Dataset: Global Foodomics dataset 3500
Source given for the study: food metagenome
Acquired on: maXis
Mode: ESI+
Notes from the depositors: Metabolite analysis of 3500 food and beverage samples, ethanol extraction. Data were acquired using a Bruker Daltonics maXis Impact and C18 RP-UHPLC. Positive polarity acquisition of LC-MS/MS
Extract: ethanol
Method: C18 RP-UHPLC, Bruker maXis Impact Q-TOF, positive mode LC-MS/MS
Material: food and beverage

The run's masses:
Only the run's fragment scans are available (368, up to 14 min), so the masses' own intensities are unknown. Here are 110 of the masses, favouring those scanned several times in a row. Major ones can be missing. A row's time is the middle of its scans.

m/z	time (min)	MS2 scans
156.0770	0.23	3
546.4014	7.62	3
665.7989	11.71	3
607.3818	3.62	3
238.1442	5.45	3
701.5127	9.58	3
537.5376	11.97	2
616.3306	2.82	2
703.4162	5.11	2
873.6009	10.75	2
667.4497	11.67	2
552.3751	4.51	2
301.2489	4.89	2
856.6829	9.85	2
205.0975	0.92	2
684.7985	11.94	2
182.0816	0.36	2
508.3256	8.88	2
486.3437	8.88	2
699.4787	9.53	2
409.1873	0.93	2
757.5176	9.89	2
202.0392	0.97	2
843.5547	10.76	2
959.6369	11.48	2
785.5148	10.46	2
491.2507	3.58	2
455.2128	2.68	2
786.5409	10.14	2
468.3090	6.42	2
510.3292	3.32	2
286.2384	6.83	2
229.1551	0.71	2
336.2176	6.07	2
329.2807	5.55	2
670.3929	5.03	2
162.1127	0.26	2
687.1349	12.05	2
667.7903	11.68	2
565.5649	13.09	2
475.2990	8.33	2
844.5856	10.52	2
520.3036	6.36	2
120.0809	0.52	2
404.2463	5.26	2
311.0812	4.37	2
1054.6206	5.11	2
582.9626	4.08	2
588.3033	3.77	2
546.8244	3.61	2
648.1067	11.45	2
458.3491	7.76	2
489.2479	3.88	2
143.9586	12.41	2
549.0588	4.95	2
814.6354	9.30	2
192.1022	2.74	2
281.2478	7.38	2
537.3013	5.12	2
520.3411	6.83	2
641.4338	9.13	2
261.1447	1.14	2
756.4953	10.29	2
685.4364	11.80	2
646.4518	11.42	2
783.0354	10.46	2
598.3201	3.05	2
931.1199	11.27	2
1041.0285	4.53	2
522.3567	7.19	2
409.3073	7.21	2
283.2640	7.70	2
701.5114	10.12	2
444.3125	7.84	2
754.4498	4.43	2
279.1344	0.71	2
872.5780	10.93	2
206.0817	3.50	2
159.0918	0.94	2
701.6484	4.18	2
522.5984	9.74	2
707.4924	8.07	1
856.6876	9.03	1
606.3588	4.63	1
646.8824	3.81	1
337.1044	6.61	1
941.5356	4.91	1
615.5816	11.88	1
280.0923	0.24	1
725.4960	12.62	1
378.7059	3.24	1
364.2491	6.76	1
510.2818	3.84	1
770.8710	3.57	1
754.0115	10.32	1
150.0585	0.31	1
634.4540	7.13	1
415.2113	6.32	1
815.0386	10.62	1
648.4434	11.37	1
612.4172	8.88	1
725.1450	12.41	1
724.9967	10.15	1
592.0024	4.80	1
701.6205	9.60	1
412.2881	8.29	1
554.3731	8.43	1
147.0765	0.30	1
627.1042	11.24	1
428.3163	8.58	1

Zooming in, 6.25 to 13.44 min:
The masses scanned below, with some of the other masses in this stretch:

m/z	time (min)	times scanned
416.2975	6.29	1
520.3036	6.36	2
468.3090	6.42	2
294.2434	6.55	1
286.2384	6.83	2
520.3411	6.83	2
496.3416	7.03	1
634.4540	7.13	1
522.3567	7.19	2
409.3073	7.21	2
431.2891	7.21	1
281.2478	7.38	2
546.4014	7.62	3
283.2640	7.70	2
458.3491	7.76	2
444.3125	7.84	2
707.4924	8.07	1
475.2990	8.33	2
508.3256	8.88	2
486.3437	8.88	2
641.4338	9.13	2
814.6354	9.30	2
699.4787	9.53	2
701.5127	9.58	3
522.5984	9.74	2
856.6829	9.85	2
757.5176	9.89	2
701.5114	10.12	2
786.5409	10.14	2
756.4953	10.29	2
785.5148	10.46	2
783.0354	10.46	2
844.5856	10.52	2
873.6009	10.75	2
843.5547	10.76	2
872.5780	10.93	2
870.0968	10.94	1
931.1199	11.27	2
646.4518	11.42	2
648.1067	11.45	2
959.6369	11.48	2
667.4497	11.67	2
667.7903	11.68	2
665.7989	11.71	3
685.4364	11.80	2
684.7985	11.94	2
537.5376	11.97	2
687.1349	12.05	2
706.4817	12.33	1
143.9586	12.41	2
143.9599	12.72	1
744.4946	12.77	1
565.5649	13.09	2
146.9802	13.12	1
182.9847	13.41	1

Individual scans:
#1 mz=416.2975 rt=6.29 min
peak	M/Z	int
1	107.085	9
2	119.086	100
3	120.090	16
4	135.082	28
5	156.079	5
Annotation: By mass alone: 119.086 C9H11+, 107.085 C8H11+.

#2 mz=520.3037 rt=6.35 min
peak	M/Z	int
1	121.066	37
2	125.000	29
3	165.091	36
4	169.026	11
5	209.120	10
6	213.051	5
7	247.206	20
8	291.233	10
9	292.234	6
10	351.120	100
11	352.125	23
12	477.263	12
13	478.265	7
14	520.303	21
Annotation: Candidate ion formulas, none certain: C25H47NO8P+ 0.34.

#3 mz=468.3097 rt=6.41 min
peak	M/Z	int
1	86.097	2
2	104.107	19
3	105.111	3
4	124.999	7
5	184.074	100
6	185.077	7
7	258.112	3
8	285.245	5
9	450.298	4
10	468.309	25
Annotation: [M+H]+ of LPC 14:0, C22H46NO7P (rule-based lipid annotation).
Peak assignments: 104.107: C5H14NO+; 124.999: C2H6O4P+; 184.074: C5H15NO4P+; 450.298: C22H45NO6P+; 468.309: C22H47NO7P+ (precursor)

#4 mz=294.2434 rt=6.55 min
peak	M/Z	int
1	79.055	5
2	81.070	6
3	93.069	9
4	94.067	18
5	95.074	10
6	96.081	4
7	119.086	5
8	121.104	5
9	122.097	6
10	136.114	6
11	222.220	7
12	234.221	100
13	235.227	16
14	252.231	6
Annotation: Ion formula probably C18H32NO2+.

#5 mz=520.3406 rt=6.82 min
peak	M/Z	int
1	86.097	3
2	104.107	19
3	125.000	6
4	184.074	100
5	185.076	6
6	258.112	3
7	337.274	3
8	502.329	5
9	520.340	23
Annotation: [M+H]+ of LPC 18:2, C26H50NO7P (rule-based lipid annotation).
Peak assignments: 104.107: C5H14NO+; 125.000: C2H6O4P+; 184.074: C5H15NO4P+; 502.329: C26H49NO6P+; 520.340: C26H51NO7P+ (precursor)

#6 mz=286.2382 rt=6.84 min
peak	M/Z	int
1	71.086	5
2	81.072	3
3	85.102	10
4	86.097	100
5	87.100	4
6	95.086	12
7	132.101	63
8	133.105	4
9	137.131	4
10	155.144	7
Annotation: [M+H]+ of C16H31NO3; a weak lead is 2-(decanoylamino)hexanoic acid, CCCCCCCCCC(=O)NC(CCCC)C(=O)O or something close to it. Class: Carboxylic acids and derivatives.
Peak assignments: 71.086: C5H11+; 85.102: C6H13+; 86.097: C5H12N+; 95.086: C7H11+; 132.101: C6H14NO2+; 155.144: C10H19O+

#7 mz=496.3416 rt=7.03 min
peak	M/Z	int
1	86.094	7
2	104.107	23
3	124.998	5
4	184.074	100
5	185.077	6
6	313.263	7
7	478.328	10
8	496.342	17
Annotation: [M+H]+ of LPC 16:0, C24H50NO7P (rule-based lipid annotation). Branching and the place of the chain on the backbone are not determined.
Peak assignments: 104.107: C5H14NO+; 184.074: C5H15NO4P+; 478.328: C24H49NO6P+; 496.342: C24H51NO7P+ (precursor)

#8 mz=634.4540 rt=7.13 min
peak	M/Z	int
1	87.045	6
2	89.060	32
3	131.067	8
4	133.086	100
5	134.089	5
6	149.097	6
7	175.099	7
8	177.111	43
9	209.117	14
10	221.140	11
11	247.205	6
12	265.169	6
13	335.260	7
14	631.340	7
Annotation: [M+NH4]+ of C33H60O10; best candidate, uncertain: Nonoxynol-9, CCCCCCCCCc1ccc(OCCOCCOCCOCCOCCOCCOCCOCCOCCO)cc1.
Peak assignments: 87.045: C4H7O2+; 89.060: C4H9O2+; 133.086: C6H13O3+; 177.111: C8H17O4+; 209.117: C12H17O3+; 247.205: C17H27O+
Candidates for C33H60O10 [M+NH4]+, with the chance of each: 64% Nonoxynol-9, CCCCCCCCCc1ccc(OCCOCCOCCOCCOCCOCCOCCOCCOCCO)cc1; 36% something else

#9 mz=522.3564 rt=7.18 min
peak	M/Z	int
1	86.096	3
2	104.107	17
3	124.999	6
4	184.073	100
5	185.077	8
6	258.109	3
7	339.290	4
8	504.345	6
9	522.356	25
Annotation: Fragments are those of a lysophosphatidylcholine. Mass fits LPC 18:1, C26H52NO7P, as [M+H]+.
Peak assignments: 104.107: C5H14NO+; 124.999: C2H6O4P+; 184.073: C5H15NO4P+; 339.290: C21H39O3+; 504.345: C26H51NO6P+; 522.356: C26H53NO7P+ (precursor)

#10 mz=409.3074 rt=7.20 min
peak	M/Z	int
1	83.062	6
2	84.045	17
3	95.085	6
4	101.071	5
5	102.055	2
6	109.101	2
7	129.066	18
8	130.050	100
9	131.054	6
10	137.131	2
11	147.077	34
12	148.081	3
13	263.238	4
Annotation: Tentatively the lipid FA 18:2 amide of glutamine (C23H40N2O4, [M+H]+).
Peak assignments: 84.045: C4H6NO+; 95.085: C7H11+; 101.071: C4H9N2O+; 129.066: C5H9N2O2+; 130.050: C5H8NO3+; 147.077: C5H11N2O3+

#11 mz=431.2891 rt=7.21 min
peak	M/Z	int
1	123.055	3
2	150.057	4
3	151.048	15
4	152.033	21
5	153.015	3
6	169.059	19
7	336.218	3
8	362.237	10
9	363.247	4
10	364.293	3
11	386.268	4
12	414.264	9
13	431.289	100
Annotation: Elutes with scan 10, and together they fit one molecule, C23H40N2O4, as [M+H]+ there and [M+Na]+ here. Tentatively the lipid FA 18:2 amide of glutamine (C23H40N2O4, [M+Na]+).
Peak assignments: 123.055: C6H7N2O+; 151.048: C5H8N2NaO2+; 152.033: C5H7NNaO3+; 153.015: C5H6NaO4+; 169.059: C5H10N2NaO3+; 336.218: C19H30NO4+; 386.268: C22H37NNaO3+; 431.289: C23H40N2NaO4+ (precursor)

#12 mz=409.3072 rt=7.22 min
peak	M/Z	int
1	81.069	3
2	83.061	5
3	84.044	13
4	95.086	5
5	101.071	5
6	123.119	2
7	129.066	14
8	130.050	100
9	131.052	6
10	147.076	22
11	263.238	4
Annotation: Tentatively the lipid FA 18:2 amide of glutamine (C23H40N2O4, [M+H]+).
Peak assignments: 83.061: C4H7N2+; 84.044: C4H6NO+; 95.086: C7H11+; 101.071: C4H9N2O+; 129.066: C5H9N2O2+; 130.050: C5H8NO3+; 147.076: C5H11N2O3+; 263.238: C18H31O+

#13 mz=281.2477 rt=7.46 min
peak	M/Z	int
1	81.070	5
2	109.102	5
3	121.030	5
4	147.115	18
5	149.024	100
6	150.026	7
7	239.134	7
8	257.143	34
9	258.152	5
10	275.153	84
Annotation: Composition C18H33O2+; not identified further. A better scan would help confirm this. Much of the strong signal is not assigned to this ion.

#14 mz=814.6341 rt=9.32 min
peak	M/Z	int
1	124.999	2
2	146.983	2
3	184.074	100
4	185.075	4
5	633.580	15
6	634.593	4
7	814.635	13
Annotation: C46H89NO8P+; most likely C46H88NO8P as [M+H]+. No structure assigned. Class: Glycerophospholipids.
Peak assignments: 184.074: C5H15NO4P+; 633.580: C41H77O4+; 814.635: C46H89NO8P+ (precursor)

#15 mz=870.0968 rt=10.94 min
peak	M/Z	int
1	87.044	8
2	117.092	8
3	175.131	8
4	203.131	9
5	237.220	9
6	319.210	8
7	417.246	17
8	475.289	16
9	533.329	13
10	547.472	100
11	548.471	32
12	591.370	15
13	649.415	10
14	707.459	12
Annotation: By mass alone: 87.044 C4H7O2+.

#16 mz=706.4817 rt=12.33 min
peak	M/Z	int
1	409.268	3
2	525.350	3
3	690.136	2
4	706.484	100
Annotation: Ion formula probably C40H69NO7P+. A better scan would help confirm this.

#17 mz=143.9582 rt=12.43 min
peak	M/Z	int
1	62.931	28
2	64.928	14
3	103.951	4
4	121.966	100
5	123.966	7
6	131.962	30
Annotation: Likely inorganic or metal-containing ion.

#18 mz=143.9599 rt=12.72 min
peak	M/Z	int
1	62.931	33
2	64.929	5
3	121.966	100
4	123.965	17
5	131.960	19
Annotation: Likely inorganic or metal-containing ion.

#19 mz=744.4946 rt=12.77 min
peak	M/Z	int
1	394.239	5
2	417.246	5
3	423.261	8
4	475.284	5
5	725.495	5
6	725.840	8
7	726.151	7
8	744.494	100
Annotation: Composition C41H72NNaO7P+; not identified further. This ion alone may not settle the call.

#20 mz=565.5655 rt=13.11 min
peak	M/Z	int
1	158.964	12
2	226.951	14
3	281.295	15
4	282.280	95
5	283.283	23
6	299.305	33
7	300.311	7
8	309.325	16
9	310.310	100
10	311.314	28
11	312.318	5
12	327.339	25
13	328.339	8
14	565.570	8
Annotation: [M+H]+ of C36H72N2O2; a weak lead is N-[2-(hexadecanoylamino)ethyl]octadecanamide, CCCCCCCCCCCCCCCCCC(=O)NCCNC(=O)CCCCCCCCCCCCCCC or something close to it. Class: Fatty Acyls.
Peak assignments: 281.295: C18H37N2+; 282.280: C18H36NO+; 299.305: C18H39N2O+; 310.310: C20H40NO+; 565.570: C36H73N2O2+ (precursor)

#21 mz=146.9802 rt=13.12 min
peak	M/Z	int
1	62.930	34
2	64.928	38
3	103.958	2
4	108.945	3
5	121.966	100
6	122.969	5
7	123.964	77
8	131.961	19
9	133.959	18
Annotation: Likely inorganic or metal-containing ion.

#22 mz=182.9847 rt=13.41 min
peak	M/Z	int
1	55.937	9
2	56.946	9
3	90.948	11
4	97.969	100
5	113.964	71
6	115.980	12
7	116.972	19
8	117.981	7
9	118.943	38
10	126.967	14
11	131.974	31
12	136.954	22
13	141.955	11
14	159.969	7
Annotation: Likely inorganic or metal-containing ion.

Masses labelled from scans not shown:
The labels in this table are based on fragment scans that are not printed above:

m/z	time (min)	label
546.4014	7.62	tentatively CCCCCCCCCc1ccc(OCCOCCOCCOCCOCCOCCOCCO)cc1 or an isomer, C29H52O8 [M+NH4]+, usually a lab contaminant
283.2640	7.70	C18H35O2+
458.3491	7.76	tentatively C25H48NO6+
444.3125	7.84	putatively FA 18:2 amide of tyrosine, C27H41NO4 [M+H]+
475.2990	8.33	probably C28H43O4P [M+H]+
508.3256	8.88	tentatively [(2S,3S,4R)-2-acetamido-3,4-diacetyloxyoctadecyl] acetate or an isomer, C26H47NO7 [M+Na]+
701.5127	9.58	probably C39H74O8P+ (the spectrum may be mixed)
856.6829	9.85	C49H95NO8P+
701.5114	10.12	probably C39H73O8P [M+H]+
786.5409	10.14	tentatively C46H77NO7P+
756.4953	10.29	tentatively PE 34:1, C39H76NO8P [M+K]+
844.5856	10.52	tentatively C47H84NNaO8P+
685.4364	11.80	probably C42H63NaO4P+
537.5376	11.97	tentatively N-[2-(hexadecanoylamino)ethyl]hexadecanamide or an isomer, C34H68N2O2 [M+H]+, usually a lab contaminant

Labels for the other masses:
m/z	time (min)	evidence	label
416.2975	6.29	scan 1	unlabelled
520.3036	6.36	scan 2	unlabelled
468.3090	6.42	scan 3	LPC 14:0, C22H46NO7P [M+H]+
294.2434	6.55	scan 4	tentatively C18H32NO2+
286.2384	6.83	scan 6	tentatively 2-(decanoylamino)hexanoic acid or an isomer, C16H31NO3 [M+H]+
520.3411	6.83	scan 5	LPC 18:2, C26H50NO7P [M+H]+
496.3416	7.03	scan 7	LPC 16:0, C24H50NO7P [M+H]+
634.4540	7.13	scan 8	tentatively Nonoxynol-9, C33H60O10 [M+NH4]+, usually a lab contaminant
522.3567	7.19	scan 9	LPC 18:1, C26H52NO7P [M+H]+
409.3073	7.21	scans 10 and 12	tentatively FA 18:2 amide of glutamine, C23H40N2O4 [M+H]+
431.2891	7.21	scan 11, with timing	probably [M+Na]+ of the molecule that gives 409.3073 (tentatively FA 18:2 amide of glutamine)
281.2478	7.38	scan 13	probably C18H33O2+ (the spectrum may be mixed)
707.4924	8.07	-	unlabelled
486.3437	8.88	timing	probably [M+H]+ of the molecule that gives 508.3256 (C26H47NO7)
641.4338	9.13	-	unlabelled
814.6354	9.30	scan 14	probably C46H88NO8P [M+H]+
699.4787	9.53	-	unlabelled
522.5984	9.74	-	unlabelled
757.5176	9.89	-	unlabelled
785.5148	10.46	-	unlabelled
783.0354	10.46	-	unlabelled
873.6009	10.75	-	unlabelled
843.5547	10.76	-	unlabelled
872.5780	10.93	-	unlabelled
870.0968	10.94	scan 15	unlabelled
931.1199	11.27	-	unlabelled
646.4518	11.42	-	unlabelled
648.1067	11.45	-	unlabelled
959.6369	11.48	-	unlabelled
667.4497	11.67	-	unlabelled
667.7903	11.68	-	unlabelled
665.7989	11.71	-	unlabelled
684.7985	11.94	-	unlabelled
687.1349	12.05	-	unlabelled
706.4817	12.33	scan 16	tentatively C40H69NO7P+
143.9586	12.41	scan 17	probably an inorganic or metal-containing ion
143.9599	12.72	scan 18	probably an inorganic or metal-containing ion
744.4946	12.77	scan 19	probably C41H72NNaO7P+
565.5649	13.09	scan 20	tentatively N-[2-(hexadecanoylamino)ethyl]octadecanamide or an isomer, C36H72N2O2 [M+H]+, usually a lab contaminant
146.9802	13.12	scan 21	probably an inorganic or metal-containing ion
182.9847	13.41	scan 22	probably an inorganic or metal-containing ion

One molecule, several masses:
- At 7.21 min, 2 masses probably come from one molecule, tentatively FA 18:2 amide of glutamine (C23H40N2O4): 409.3073 [M+H]+ and 431.2891 [M+Na]+.
- At 8.88 min, 2 masses probably come from one molecule, tentatively [(2S,3S,4R)-2-acetamido-3,4-diacetyloxyoctadecyl] acetate or an isomer (C26H47NO7): 508.3256 [M+Na]+ and 486.3437 [M+H]+.